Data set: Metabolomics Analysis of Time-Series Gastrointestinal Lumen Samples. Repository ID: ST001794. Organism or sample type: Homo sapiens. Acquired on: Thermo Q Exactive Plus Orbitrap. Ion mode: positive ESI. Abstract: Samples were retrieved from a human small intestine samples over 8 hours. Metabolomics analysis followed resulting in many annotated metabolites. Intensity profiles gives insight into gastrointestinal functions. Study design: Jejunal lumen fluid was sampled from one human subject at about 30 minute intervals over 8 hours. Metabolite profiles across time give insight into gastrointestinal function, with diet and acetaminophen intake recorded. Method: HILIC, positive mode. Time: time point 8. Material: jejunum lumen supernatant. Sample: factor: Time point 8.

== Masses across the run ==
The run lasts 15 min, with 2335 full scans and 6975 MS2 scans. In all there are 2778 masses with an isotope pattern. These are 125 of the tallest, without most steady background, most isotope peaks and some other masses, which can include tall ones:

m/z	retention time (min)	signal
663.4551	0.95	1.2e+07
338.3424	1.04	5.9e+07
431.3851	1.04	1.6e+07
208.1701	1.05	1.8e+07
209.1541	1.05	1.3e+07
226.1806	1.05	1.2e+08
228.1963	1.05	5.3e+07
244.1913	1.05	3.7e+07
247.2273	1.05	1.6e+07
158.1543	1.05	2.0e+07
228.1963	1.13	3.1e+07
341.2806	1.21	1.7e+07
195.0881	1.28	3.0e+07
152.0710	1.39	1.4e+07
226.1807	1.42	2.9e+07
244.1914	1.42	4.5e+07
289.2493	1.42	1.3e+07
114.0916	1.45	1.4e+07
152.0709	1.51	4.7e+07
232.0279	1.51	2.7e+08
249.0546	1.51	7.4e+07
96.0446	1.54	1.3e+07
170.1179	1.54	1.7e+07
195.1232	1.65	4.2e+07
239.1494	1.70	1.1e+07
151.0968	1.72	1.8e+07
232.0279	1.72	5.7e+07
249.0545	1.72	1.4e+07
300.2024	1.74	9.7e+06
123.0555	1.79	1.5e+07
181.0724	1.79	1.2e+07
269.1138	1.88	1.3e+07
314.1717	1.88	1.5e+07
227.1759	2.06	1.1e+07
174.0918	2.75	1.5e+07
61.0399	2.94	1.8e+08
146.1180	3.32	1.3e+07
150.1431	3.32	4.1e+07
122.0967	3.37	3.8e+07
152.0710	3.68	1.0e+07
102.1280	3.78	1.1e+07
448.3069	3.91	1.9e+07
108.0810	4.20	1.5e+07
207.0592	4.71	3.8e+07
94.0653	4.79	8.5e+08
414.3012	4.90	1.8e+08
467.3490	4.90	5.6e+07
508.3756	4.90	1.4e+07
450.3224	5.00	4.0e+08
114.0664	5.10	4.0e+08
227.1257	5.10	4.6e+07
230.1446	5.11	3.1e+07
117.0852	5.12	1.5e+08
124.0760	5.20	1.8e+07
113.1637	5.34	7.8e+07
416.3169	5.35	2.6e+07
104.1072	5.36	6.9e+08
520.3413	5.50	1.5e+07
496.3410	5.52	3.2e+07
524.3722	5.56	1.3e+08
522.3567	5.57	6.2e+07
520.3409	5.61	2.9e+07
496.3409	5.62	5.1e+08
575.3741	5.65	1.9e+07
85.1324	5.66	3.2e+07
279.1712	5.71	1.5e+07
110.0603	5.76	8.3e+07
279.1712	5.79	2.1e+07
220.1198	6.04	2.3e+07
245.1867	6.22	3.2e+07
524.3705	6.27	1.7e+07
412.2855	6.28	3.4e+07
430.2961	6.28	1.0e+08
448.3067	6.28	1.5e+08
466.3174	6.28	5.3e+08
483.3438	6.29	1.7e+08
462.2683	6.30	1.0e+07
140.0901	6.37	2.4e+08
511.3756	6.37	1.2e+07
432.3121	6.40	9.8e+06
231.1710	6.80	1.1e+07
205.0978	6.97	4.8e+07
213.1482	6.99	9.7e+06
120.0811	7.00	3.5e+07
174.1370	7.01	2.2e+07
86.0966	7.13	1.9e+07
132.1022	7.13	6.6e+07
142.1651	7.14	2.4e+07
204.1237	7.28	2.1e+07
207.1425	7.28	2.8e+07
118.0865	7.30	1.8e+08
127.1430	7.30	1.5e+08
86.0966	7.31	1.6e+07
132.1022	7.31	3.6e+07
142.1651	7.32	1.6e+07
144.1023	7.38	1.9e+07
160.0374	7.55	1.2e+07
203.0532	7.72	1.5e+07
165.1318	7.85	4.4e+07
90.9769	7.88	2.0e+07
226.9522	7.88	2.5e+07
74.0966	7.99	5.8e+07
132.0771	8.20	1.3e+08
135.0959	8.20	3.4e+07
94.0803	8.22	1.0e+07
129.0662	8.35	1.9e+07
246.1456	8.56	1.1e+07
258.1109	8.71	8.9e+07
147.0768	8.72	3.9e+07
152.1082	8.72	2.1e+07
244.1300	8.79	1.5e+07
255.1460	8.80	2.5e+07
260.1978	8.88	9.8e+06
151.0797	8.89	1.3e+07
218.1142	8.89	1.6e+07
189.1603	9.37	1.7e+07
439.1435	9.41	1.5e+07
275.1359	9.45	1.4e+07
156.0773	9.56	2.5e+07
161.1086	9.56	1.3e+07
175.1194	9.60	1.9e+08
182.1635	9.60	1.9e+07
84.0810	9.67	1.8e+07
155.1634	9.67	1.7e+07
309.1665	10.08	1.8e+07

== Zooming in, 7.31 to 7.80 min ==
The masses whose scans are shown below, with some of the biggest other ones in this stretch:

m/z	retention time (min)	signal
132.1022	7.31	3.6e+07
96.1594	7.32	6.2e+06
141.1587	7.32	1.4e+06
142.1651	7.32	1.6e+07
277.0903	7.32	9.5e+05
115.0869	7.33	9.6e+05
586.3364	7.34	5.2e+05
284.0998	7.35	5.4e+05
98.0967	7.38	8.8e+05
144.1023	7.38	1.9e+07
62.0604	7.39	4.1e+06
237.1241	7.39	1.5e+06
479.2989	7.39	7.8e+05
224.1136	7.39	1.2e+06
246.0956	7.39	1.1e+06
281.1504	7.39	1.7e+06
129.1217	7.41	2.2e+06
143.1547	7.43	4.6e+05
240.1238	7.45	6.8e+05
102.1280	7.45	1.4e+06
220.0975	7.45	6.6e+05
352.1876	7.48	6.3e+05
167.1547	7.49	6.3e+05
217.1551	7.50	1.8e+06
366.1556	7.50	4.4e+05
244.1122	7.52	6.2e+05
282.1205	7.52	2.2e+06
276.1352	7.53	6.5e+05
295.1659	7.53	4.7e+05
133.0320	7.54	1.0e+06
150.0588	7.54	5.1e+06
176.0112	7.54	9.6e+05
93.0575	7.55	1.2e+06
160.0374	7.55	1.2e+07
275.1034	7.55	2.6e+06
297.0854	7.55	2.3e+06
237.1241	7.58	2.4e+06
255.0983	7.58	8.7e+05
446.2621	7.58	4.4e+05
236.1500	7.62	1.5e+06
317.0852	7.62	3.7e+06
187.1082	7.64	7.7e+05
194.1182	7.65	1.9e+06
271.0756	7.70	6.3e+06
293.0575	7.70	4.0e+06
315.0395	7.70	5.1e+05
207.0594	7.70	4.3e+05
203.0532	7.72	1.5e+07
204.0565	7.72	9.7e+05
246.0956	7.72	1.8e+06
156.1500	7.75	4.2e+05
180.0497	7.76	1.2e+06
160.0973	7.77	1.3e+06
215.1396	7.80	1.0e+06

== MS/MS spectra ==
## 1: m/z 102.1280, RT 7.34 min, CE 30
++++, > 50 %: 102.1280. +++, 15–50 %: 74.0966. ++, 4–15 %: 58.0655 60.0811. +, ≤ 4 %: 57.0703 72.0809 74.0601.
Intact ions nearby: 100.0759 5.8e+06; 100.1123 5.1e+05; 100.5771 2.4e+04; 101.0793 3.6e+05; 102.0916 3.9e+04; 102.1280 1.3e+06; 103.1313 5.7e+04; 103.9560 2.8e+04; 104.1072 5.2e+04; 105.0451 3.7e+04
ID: Ion formula C6H16N+; adduct and structure open. Estimated probability 1.00. Likely class: Organonitrogen compounds.
Annotated peaks: m/z 57.0703 C4H9+ loss of C2H7N | m/z 58.0655 C3H8N+ loss of C3H8 | m/z 60.0811 C3H10N+ loss of C3H6 | m/z 72.0809 C4H10N+ loss of C2H6 | m/z 74.0966 C4H12N+ loss of C2H4 | m/z 102.1280 C6H16N+ (precursor)

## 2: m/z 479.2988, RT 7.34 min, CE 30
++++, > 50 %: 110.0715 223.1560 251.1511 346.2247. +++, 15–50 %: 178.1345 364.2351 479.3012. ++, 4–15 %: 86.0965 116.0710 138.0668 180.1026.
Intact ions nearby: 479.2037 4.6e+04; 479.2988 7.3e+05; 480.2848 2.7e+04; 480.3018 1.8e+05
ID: Ion C23H39N6O5+, likely [M+H]+ of C23H38N6O5; structure open. Estimated probability 1.00. Likely class: Polypeptides.
Possible structures for C23H38N6O5 [M+H]+ (probability): CC(C)CC(NC(=O)C(N)Cc1cnc[nH]1)C(=O)NC(CC(C)C)C(=O)N1CCCC1C(=O)O (in silico) (8%) | CC(C)CC(N)C(=O)NC(Cc1cnc[nH]1)C(=O)NC(CC(C)C)C(=O)N1CCCC1C(=O)O (in silico) (5%) | something else (87%)
Annotated peaks: m/z 86.0965 C5H12N+ | m/z 110.0715 C5H8N3+ | m/z 116.0710 C5H10NO2+ | m/z 138.0668 C6H8N3O+ | m/z 178.1345 C10H16N3+ | m/z 180.1026 C10H14NO2+ | m/z 223.1560 C11H19N4O+ | m/z 251.1511 C12H19N4O2+ | m/z 346.2247 C18H28N5O2+ loss of C5H11NO3 | m/z 364.2351 C18H30N5O3+ loss of C5H9NO2 | m/z 479.3012 C23H39N6O5+ (precursor)

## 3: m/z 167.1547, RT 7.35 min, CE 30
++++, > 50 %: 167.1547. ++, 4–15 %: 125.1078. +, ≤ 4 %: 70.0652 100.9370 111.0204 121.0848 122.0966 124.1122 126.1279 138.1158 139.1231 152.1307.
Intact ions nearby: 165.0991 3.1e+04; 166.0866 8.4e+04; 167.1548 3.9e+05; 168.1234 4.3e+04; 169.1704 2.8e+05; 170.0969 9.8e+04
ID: Ion formula C10H19N2+; adduct and structure open. Estimated probability 1.00.
Annotated peaks: m/z 70.0652 C4H8N+ loss of C6H11N | m/z 122.0966 C8H12N+ loss of C2H7N | m/z 124.1122 C8H14N+ loss of C2H5N | m/z 125.1078 C7H13N2+ loss of C3H6 | m/z 126.1279 C8H16N+ loss of C2H3N | m/z 139.1231 C8H15N2+ loss of C2H4 | m/z 167.1547 C10H19N2+ (precursor)

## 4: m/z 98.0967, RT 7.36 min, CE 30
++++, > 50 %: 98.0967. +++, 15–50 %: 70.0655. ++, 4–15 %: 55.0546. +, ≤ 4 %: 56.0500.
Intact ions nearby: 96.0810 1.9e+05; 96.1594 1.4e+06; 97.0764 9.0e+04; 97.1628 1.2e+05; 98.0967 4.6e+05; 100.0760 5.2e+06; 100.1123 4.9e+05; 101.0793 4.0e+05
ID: Ion formula C6H12N+; adduct and structure open. Estimated probability 1.00.
Annotated peaks: m/z 55.0546 C4H7+ loss of C2H5N | m/z 56.0500 C3H6N+ loss of C3H6 | m/z 70.0655 C4H8N+ loss of C2H4 | m/z 98.0967 C6H12N+ (precursor)

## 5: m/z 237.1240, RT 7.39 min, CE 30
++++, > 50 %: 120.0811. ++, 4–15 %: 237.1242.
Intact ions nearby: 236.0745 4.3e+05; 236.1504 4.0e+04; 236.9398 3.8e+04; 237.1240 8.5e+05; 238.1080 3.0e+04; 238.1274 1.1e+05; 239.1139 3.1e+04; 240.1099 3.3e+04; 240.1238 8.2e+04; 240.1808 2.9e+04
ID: Ion formula C12H17N2O3+; adduct and structure open. Estimated probability 0.96.
Annotated peaks: m/z 120.0811 C8H10N+ loss of C4H7NO3 | m/z 237.1242 C12H17N2O3+ (precursor)

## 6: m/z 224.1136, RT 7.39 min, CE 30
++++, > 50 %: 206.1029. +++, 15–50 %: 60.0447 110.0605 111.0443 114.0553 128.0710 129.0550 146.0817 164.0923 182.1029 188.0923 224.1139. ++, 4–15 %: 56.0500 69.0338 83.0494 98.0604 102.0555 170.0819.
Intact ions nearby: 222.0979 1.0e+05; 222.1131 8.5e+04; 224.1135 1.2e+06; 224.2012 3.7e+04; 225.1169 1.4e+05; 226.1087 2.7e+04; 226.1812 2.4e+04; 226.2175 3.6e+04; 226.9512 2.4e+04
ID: Ion C8H18NO6+, likely [M+H]+ of C8H17NO6; structure open. Estimated probability 1.00. Likely class: Organooxygen compounds.
Possible structures for C8H17NO6 [M+H]+ (probability): N-(1,3,4,5,6-pentahydroxyhexan-2-yl)acetamide, CC(=O)NC(CO)C(O)C(O)C(O)CO (45%) | N-[(2S,3R,4R,5R)-2,3,4,5,6-pentahydroxyhexyl]acetamide, CC(=O)NCC(O)C(O)C(O)C(O)CO (10%) | CC(=O)NC(CO)C(O)C(CO)OCO (4%) | something else (41%)
Annotated peaks: m/z 56.0500 C3H6N+ loss of C5H12O6 | m/z 60.0447 C2H6NO+ loss of C6H12O5 | m/z 69.0338 C4H5O+ | m/z 83.0494 C5H7O+ | m/z 98.0604 C5H8NO+ | m/z 102.0555 C4H8NO2+ loss of C4H10O4 | m/z 110.0605 C6H8NO+ | m/z 111.0443 C6H7O2+ | m/z 114.0553 C5H8NO2+ | m/z 128.0710 C6H10NO2+ | m/z 129.0550 C6H9O3+ | m/z 146.0817 C6H12NO3+ loss of C2H6O3 | m/z 164.0923 C6H14NO4+ loss of C2H4O2 | m/z 170.0819 C8H12NO3+ loss of 3 H2O | m/z 182.1029 C6H16NO5+ loss of C2H2O | m/z 188.0923 C8H14NO4+ loss of 2 H2O | m/z 206.1029 C8H16NO5+ loss of H2O | m/z 224.1139 C8H18NO6+ (precursor)

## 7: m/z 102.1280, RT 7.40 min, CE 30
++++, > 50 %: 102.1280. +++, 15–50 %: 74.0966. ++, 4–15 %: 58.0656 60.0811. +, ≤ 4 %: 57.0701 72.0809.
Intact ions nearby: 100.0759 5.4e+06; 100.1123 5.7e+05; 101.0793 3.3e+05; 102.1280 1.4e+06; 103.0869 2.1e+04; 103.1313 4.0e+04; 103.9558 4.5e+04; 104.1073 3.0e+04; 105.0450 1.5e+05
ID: Ion formula C6H16N+; adduct and structure open. Estimated probability 1.00. Likely class: Organonitrogen compounds.
Annotated peaks: m/z 57.0701 C4H9+ loss of C2H7N | m/z 58.0656 C3H8N+ loss of C3H8 | m/z 60.0811 C3H10N+ loss of C3H6 | m/z 72.0809 C4H10N+ loss of C2H6 | m/z 74.0966 C4H12N+ loss of C2H4 | m/z 102.1280 C6H16N+ (precursor)

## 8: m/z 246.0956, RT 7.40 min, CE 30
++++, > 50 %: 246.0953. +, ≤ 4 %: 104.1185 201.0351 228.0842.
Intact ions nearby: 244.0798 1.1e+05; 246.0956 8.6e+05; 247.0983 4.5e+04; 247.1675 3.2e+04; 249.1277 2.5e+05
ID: Elutes with scan 6, and the two masses fit one molecule, C8H17NO6, as [M+H]+ there and [M+Na]+ here. That would make the ion C8H17NNaO6+.
Possible structures for C8H17NO6 [M+Na]+ (probability): N-(1,3,4,5,6-pentahydroxyhexan-2-yl)acetamide, CC(=O)NC(CO)C(O)C(O)C(O)CO (47%) | CCNCC(O)C(O)C(O)C(O)C(=O)O (in silico) (6%) | something else (47%)
Annotated peaks: m/z 228.0842 C8H15NNaO5+ loss of H2O | m/z 246.0953 C8H17NNaO6+ (precursor)

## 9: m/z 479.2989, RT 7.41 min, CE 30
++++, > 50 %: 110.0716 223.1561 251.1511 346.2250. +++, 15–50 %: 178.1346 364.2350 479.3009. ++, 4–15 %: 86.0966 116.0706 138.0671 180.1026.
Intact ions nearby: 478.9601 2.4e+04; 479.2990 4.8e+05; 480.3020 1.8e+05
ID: Ion C23H39N6O5+, likely [M+H]+ of C23H38N6O5; structure open. Estimated probability 1.00. Likely class: Polypeptides.
Possible structures for C23H38N6O5 [M+H]+ (probability): CC(C)CC(NC(=O)C(N)Cc1cnc[nH]1)C(=O)NC(CC(C)C)C(=O)N1CCCC1C(=O)O (in silico) (8%) | CC(C)CC(N)C(=O)NC(Cc1cnc[nH]1)C(=O)NC(CC(C)C)C(=O)N1CCCC1C(=O)O (in silico) (5%) | something else (87%)
Annotated peaks: m/z 86.0966 C5H12N+ | m/z 110.0716 C5H8N3+ | m/z 116.0706 C5H10NO2+ | m/z 138.0671 C6H8N3O+ | m/z 178.1346 C10H16N3+ | m/z 180.1026 C10H14NO2+ | m/z 223.1561 C11H19N4O+ | m/z 251.1511 C12H19N4O2+ | m/z 346.2250 C18H28N5O2+ loss of C5H11NO3 | m/z 364.2350 C18H30N5O3+ loss of C5H9NO2 | m/z 479.3009 C23H39N6O5+ (precursor)

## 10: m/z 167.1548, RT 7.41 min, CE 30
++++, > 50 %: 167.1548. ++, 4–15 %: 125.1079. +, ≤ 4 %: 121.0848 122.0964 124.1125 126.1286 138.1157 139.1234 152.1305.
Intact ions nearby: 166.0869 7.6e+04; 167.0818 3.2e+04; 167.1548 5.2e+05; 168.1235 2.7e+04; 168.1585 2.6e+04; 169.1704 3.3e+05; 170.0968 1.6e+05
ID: Ion formula C10H19N2+; adduct and structure open. Estimated probability 1.00.
Annotated peaks: m/z 122.0964 C8H12N+ loss of C2H7N | m/z 124.1125 C8H14N+ loss of C2H5N | m/z 125.1079 C7H13N2+ loss of C3H6 | m/z 126.1286 C8H16N+ loss of C2H3N | m/z 139.1234 C8H15N2+ loss of C2H4 | m/z 167.1548 C10H19N2+ (precursor)

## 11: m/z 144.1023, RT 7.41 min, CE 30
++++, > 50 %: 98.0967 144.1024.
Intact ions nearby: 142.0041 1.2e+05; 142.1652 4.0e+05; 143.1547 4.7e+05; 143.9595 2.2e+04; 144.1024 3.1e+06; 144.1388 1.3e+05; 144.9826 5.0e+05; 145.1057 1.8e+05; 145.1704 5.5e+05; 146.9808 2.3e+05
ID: Ion formula C7H14NO2+; adduct and structure open. Estimated probability 0.98.
Annotated peaks: m/z 98.0967 C6H12N+ loss of CH2O2 | m/z 144.1024 C7H14NO2+ (precursor)

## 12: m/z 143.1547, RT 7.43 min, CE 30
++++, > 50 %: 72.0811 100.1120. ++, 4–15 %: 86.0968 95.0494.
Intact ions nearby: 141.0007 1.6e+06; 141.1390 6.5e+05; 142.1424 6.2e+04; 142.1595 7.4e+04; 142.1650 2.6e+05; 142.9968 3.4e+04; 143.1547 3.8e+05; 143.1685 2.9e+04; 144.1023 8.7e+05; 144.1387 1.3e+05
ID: Ion formula C8H19N2+; adduct and structure open. Estimated probability 0.99.
Annotated peaks: m/z 72.0811 C4H10N+ loss of C4H9N | m/z 86.0968 C5H12N+ loss of C3H7N | m/z 100.1120 C6H14N+ loss of C2H5N

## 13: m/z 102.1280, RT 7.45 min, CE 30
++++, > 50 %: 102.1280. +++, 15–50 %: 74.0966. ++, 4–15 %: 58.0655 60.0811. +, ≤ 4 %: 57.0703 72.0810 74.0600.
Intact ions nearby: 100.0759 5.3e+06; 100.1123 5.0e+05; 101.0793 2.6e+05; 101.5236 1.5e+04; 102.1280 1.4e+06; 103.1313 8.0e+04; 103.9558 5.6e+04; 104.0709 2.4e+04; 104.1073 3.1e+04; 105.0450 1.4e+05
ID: Ion formula C6H16N+; adduct and structure open. Estimated probability 1.00. Likely class: Organonitrogen compounds.
Annotated peaks: m/z 57.0703 C4H9+ loss of C2H7N | m/z 58.0655 C3H8N+ loss of C3H8 | m/z 60.0811 C3H10N+ loss of C3H6 | m/z 72.0810 C4H10N+ loss of C2H6 | m/z 74.0966 C4H12N+ loss of C2H4 | m/z 102.1280 C6H16N+ (precursor)

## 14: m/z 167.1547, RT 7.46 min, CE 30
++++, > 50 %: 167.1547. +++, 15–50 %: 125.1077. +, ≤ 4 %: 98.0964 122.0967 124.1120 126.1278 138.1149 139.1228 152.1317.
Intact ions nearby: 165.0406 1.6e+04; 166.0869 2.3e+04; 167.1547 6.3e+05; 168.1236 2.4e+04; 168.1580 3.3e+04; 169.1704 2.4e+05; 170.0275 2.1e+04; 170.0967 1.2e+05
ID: Ion formula C10H19N2+; adduct and structure open. Estimated probability 1.00.
Annotated peaks: m/z 98.0964 C6H12N+ loss of C4H7N | m/z 122.0967 C8H12N+ loss of C2H7N | m/z 124.1120 C8H14N+ loss of C2H5N | m/z 125.1077 C7H13N2+ loss of C3H6 | m/z 126.1278 C8H16N+ loss of C2H3N | m/z 139.1228 C8H15N2+ loss of C2H4 | m/z 167.1547 C10H19N2+ (precursor)

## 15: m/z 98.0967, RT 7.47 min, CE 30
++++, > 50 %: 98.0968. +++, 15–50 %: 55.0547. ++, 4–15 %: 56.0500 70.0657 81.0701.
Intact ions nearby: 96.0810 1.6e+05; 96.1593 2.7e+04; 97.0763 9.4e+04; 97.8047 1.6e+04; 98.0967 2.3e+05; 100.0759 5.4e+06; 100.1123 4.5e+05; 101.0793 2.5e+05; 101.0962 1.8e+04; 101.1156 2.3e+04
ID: Appears at about the same time as scan 11, which has this ion among its fragments, so it may be a piece formed before the scan. Going by this scan only: Ion formula C6H12N+; adduct and structure open. Estimated probability 1.00.
Annotated peaks: m/z 55.0547 C4H7+ loss of C2H5N | m/z 56.0500 C3H6N+ loss of C3H6 | m/z 70.0657 C4H8N+ loss of C2H4 | m/z 81.0701 C6H9+ loss of NH3 | m/z 98.0968 C6H12N+ (precursor)

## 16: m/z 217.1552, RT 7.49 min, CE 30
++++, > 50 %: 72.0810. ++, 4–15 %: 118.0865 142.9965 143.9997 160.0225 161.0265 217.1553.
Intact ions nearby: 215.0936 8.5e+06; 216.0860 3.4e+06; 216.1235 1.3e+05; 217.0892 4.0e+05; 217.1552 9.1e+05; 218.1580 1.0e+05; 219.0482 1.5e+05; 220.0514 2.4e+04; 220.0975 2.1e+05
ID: Ion C10H21N2O3+, likely [M+H]+ of C10H20N2O3; structure open. Estimated probability 1.00. Likely class: Carboxylic acids and derivatives.
Possible structures for C10H20N2O3 [M+H]+ (probability): Valylvaline, CC(C)C(N)C(=O)NC(C(=O)O)C(C)C (15%) | something else (85%)
Annotated peaks: m/z 72.0810 C4H10N+ loss of C6H11NO3 | m/z 118.0865 C5H12NO2+ loss of C5H9NO | m/z 217.1553 C10H21N2O3+ (precursor)

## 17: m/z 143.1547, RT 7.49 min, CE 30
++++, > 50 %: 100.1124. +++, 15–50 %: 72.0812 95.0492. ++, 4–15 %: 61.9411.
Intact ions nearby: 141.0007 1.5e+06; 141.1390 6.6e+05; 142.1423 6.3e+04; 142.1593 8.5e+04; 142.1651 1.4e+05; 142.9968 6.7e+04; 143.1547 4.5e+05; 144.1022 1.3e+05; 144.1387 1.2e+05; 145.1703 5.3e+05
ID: Ion formula C8H19N2+; adduct and structure open. Estimated probability 0.99.
Annotated peaks: m/z 72.0812 C4H10N+ loss of C4H9N | m/z 100.1124 C6H14N+ loss of C2H5N

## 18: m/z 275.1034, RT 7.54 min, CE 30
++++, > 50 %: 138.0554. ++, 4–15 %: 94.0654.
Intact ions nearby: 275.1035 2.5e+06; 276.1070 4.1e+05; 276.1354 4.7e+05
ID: Ion formula C14H15N2O4+; adduct and structure open. Estimated probability 1.00.
Annotated peaks: m/z 94.0654 C6H8N+ loss of C8H7NO4 | m/z 138.0554 C7H8NO2+ loss of C7H7NO2

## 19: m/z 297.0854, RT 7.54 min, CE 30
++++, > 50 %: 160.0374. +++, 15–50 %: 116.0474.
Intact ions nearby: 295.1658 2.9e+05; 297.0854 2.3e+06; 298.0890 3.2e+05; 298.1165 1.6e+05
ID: Ion formula C14H14N2NaO4+; adduct and structure open. Estimated probability 0.99. Likely class: Pyridines and derivatives.
Annotated peaks: m/z 116.0474 C6H7NNa+ loss of C8H7NO4 | m/z 160.0374 C7H7NNaO2+ loss of C7H7NO2

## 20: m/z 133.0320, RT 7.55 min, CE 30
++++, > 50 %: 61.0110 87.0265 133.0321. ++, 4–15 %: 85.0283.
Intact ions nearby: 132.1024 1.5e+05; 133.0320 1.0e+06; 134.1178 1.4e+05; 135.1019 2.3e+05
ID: Ion C5H9O2S+, likely [M+H]+ of C5H8O2S; structure open. Estimated probability 0.93. Likely class: Lactones.
Possible structures for C5H8O2S [M+H]+ (probability): 3-methylsulfanyloxolan-2-one, CSC1CCOC1=O (42%) | something else (58%)
Annotated peaks: m/z 61.0110 C2H5S+ loss of C3H4O2 | m/z 85.0283 C4H5O2+ loss of CH4S | m/z 87.0265 C4H7S+ loss of CH2O2 | m/z 133.0321 C5H9O2S+ (precursor)

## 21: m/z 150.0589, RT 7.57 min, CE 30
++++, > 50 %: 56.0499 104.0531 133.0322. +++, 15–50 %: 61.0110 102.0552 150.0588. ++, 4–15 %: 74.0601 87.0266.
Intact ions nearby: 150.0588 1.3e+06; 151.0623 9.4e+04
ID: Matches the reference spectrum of Methionine. Formula C5H11NO2S, ion [M+H]+, structure S(C)CCC(N)C(=O)O.
Annotated peaks: m/z 56.0499 C3H6N+ loss of C2H6O2S | m/z 61.0110 C2H5S+ loss of C3H7NO2 | m/z 74.0601 C3H8NO+ loss of C2H4OS | m/z 87.0266 C4H7S+ loss of CH5NO2 | m/z 102.0552 C4H8NO2+ loss of CH4S | m/z 104.0531 C4H10NS+ loss of CH2O2 | m/z 133.0322 C5H9O2S+ loss of NH3 | m/z 150.0588 C5H12NO2S+ (precursor)

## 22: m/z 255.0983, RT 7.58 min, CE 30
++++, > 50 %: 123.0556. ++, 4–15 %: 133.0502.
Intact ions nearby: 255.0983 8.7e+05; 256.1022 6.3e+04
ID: Putatively Nicotinamide riboside (C11H15N2O5, [M]+): NC(=O)c1ccc[n+](C2OC(CO)C(O)C2O)c1. Compound class: Organooxygen compounds.
Annotated peaks: m/z 123.0556 C6H7N2O+ loss of C5H8O4 | m/z 133.0502 C5H9O4+ loss of C6H6N2O

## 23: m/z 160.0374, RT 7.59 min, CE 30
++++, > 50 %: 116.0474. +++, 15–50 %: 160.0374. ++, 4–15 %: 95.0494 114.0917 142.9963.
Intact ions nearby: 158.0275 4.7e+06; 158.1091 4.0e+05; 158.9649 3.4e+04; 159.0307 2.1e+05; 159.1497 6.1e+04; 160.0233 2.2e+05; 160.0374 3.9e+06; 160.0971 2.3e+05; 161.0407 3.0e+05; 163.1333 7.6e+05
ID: Likely phenylcarbamic acid, O=C(O)Nc1ccccc1 (C7H7NO2, [M+Na]+). Estimated probability 0.72.
Possible structures for C7H7NO2 [M+Na]+ (probability): phenylcarbamic acid, O=C(O)Nc1ccccc1 (72%) | something else (28%)
Annotated peaks: m/z 95.0494 C6H7O+ loss of CNNaO | m/z 116.0474 C6H7NNa+ loss of CO2 | m/z 160.0374 C7H7NNaO2+ (precursor)

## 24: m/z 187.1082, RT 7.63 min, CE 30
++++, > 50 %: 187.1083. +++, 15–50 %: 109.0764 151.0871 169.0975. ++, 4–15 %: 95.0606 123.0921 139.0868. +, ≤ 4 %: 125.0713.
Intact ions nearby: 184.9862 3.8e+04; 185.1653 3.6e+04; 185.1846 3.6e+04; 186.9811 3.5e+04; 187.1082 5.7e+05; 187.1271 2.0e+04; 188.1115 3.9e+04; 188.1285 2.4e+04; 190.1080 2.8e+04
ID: Ion C8H15N2O3+, likely [M+H]+ of C8H14N2O3; structure open. Estimated probability 0.92.
Annotated peaks: m/z 95.0606 C5H7N2+ loss of C3H8O3 | m/z 109.0764 C6H9N2+ loss of C2H6O3 | m/z 123.0921 C7H11N2+ loss of CH2O2 + H2O | m/z 125.0713 C6H9N2O+ loss of C2H6O2 | m/z 139.0868 C7H11N2O+ loss of CH4O2 | m/z 151.0871 C8H11N2O+ loss of 2 H2O | m/z 169.0975 C8H13N2O2+ loss of H2O | m/z 187.1083 C8H15N2O3+ (precursor)

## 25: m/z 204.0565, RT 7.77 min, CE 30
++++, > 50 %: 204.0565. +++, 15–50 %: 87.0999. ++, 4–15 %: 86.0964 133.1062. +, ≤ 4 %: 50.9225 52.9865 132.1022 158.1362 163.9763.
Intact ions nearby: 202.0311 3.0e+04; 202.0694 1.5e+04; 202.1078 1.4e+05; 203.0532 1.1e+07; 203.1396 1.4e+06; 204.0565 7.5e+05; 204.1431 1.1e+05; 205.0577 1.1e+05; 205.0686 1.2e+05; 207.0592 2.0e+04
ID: Formula: undetermined. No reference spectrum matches.

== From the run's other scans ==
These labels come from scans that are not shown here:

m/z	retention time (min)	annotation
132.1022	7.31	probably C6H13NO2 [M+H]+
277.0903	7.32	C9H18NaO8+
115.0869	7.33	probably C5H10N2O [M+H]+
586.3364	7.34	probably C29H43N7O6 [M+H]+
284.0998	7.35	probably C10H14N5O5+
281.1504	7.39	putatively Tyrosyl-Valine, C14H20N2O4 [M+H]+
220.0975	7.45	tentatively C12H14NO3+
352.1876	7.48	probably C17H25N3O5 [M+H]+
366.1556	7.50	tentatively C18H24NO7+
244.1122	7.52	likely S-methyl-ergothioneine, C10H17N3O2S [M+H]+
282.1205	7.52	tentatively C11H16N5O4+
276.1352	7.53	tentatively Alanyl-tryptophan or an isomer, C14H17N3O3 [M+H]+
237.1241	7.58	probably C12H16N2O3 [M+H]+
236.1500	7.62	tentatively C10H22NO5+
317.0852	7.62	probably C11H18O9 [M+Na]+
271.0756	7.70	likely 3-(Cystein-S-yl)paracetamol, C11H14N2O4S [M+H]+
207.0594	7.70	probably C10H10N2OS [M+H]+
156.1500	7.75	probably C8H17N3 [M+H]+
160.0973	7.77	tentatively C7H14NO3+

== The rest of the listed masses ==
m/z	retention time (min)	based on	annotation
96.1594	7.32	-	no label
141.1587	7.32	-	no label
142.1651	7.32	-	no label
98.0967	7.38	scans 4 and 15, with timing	C6H12N+, probably an in-source fragment of the molecule that gives 144.1023 (C7H14NO2+)
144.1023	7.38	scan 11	C7H14NO2+
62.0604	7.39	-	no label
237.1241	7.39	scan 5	C12H17N2O3+
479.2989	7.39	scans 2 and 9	probably C23H38N6O5 [M+H]+
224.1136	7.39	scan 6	probably C8H17NO6 [M+H]+
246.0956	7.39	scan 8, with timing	probably [M+Na]+ of the molecule that gives 224.1136 (C8H17NO6)
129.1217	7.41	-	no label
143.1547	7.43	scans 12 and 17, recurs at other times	C8H19N2+ (perhaps background, or a peak's tail)
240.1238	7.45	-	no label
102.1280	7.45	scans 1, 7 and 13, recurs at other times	C6H16N+ (perhaps background, or a peak's tail)
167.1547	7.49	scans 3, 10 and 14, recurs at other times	C10H19N2+ (perhaps background, or a peak's tail)
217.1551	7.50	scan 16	probably C10H20N2O3 [M+H]+
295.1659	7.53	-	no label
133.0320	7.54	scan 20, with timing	probably [M+H-NH3]+ of the molecule that gives 150.0588 (putatively Methionine)
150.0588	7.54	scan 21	putatively Methionine, C5H11NO2S [M+H]+
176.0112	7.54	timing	probably [M+K]+ of the molecule that gives 160.0374 (likely phenylcarbamic acid)
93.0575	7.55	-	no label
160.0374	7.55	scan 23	likely phenylcarbamic acid, C7H7NO2 [M+Na]+
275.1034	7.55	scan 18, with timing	probably [2M+H]+ of the molecule that gives 160.0374 (likely phenylcarbamic acid)
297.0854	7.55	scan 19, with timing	probably [2M+Na]+ of the molecule that gives 160.0374 (likely phenylcarbamic acid)
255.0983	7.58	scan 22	putatively Nicotinamide riboside, C11H15N2O5 [M]+
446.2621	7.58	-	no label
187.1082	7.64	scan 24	probably C8H14N2O3 [M+H]+
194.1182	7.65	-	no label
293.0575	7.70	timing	probably [M+Na]+ of the molecule that gives 271.0756 (likely 3-(Cystein-S-yl)paracetamol)
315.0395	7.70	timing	probably [M+2Na-H]+ of the molecule that gives 271.0756 (likely 3-(Cystein-S-yl)paracetamol)
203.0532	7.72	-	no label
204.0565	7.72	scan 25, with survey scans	probably an isotope peak of 203.0532
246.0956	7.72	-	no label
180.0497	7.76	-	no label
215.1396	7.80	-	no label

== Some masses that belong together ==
- At 7.39 min, 2 masses probably come from one molecule, C8H17NO6: 224.1136 [M+H]+ and 246.0956 [M+Na]+.
- At 7.54 min, 2 masses probably come from one molecule, putatively Methionine (C5H11NO2S): 150.0588 [M+H]+ and 133.0320 [M+H-NH3]+.
- At 7.55 min, 4 masses probably come from one molecule, likely phenylcarbamic acid (C7H7NO2): 160.0374 [M+Na]+, 176.0112 [M+K]+, 275.1034 [2M+H]+ and 297.0854 [2M+Na]+.
- At 7.70 min, 3 masses probably come from one molecule, likely 3-(Cystein-S-yl)paracetamol (C11H14N2O4S): 271.0756 [M+H]+, 293.0575 [M+Na]+ and 315.0395 [M+2Na-H]+.